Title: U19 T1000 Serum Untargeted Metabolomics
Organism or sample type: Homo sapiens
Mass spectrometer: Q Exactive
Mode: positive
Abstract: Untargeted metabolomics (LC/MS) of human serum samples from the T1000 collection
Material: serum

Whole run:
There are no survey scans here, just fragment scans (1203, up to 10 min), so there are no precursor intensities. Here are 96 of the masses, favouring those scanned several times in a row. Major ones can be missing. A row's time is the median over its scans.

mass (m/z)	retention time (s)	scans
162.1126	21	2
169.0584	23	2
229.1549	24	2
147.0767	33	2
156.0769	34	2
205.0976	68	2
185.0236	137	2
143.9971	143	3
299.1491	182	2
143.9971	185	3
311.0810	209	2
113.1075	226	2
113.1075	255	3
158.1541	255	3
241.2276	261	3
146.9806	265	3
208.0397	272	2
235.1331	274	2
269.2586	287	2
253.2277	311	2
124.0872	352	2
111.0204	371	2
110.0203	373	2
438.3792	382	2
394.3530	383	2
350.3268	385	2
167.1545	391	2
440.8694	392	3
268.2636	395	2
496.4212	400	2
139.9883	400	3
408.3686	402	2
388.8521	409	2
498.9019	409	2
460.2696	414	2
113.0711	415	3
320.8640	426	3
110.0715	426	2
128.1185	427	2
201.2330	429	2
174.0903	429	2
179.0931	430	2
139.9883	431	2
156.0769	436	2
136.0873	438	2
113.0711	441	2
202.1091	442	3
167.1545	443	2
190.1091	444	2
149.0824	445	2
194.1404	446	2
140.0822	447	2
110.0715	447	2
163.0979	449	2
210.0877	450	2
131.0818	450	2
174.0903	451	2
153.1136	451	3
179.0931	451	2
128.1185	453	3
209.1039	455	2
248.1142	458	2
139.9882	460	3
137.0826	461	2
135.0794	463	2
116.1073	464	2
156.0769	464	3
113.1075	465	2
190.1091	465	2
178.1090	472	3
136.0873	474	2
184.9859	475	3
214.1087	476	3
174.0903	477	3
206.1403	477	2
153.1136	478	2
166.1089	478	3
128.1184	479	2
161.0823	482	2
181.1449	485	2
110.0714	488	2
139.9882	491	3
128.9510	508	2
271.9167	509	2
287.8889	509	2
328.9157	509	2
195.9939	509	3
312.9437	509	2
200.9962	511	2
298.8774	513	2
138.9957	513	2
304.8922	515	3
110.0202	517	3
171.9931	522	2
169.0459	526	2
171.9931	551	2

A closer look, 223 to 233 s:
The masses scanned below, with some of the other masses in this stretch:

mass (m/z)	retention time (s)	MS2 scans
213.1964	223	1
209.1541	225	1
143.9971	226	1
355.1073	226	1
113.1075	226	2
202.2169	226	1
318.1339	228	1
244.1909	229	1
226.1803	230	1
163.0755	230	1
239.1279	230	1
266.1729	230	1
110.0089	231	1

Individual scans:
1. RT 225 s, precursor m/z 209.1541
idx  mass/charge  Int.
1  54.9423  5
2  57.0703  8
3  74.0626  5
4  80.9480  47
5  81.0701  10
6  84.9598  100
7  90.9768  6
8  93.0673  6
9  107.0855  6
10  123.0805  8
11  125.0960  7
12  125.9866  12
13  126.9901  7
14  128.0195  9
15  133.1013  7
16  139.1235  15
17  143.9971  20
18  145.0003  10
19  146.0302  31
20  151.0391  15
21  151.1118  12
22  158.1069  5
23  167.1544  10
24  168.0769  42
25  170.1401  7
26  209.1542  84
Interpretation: Tentative composition C13H21O2+. A better scan would help confirm this. Some main peaks are unassigned, so the spectrum may be mixed.

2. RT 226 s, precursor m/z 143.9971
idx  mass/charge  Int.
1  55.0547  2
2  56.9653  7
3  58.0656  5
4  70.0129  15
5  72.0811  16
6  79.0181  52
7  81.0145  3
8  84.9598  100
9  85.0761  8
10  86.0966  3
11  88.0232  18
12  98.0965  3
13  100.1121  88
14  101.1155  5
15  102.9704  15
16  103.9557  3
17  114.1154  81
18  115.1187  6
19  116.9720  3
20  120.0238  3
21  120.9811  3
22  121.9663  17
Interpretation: By mass alone: 79.0181 C5H3O+.

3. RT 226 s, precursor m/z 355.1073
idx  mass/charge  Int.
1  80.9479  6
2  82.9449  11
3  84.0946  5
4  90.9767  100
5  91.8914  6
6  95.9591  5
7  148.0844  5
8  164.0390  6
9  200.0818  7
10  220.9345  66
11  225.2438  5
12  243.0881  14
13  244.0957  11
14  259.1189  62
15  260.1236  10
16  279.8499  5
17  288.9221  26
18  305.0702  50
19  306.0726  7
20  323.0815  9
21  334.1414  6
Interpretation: The ion is C14H19N4O5S+. A better scan would help confirm this. Some main peaks are unassigned, so the spectrum may be mixed.

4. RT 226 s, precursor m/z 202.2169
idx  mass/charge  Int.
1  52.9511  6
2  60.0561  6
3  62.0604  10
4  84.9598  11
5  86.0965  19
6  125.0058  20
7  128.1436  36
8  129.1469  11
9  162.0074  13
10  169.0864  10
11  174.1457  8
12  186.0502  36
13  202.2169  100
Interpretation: Ion C12H28NO+, likely [M+H]+ of C12H27NO; structure open.

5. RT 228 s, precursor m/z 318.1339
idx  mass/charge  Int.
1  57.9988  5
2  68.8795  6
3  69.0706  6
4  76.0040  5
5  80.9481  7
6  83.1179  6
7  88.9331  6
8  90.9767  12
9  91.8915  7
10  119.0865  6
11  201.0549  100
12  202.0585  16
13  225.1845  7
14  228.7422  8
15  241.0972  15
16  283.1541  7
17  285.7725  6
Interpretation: Tentative composition C17H20NO5+. A better scan would help confirm this.
Peak assignments:
201.0549 C12H9O3+
119.0865 C9H11+
76.0040 CH2NO3+
69.0706 C5H9+

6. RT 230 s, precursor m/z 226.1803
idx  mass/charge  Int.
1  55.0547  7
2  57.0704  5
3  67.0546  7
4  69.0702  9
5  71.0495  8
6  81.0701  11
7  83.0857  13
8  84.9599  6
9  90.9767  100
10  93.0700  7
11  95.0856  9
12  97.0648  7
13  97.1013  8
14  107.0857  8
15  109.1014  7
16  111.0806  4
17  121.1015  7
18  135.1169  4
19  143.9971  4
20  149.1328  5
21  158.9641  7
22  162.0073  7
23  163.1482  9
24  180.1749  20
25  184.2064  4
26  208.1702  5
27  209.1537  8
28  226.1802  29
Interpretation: Tentative composition C13H24NO2+. Some main peaks are unassigned, so the spectrum may be mixed.

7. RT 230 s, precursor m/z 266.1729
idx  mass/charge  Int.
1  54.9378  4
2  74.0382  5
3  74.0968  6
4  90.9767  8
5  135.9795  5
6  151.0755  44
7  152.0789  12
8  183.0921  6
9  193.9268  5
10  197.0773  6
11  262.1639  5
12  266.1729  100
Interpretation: The ion is C13H25NNaO3+. Another ion of the same compound would help confirm this.

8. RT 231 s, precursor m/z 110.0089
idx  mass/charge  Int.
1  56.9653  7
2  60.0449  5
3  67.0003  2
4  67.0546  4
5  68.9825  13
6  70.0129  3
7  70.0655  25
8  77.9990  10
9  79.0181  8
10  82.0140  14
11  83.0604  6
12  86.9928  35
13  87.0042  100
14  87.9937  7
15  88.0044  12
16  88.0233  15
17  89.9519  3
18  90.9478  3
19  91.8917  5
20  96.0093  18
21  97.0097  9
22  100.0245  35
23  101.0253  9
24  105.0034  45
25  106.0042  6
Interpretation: Likely magnesium adduct ion: MgC3H4NO2+.

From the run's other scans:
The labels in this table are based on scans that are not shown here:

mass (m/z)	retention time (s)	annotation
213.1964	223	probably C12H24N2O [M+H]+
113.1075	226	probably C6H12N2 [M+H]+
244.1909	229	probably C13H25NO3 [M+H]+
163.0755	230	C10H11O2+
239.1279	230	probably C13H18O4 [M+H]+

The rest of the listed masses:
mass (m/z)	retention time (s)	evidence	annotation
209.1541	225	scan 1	tentatively C13H21O2+ (the spectrum may be mixed)
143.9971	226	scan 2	not assigned
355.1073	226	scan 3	probably C14H19N4O5S+ (the spectrum may be mixed)
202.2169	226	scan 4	probably C12H27NO [M+H]+
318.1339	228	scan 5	tentatively C17H20NO5+
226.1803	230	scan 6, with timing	probably [M+H-H2O]+ of the molecule that gives 244.1909 (C13H25NO3)
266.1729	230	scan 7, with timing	probably [M+Na]+ of the molecule that gives 244.1909 (C13H25NO3)
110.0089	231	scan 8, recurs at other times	probably a magnesium adduct ion (perhaps background, or a peak's tail)

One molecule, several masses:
- At 229 s, 3 masses probably come from one molecule, C13H25NO3: 244.1909 [M+H]+, 266.1729 [M+Na]+ and 226.1803 [M+H-H2O]+.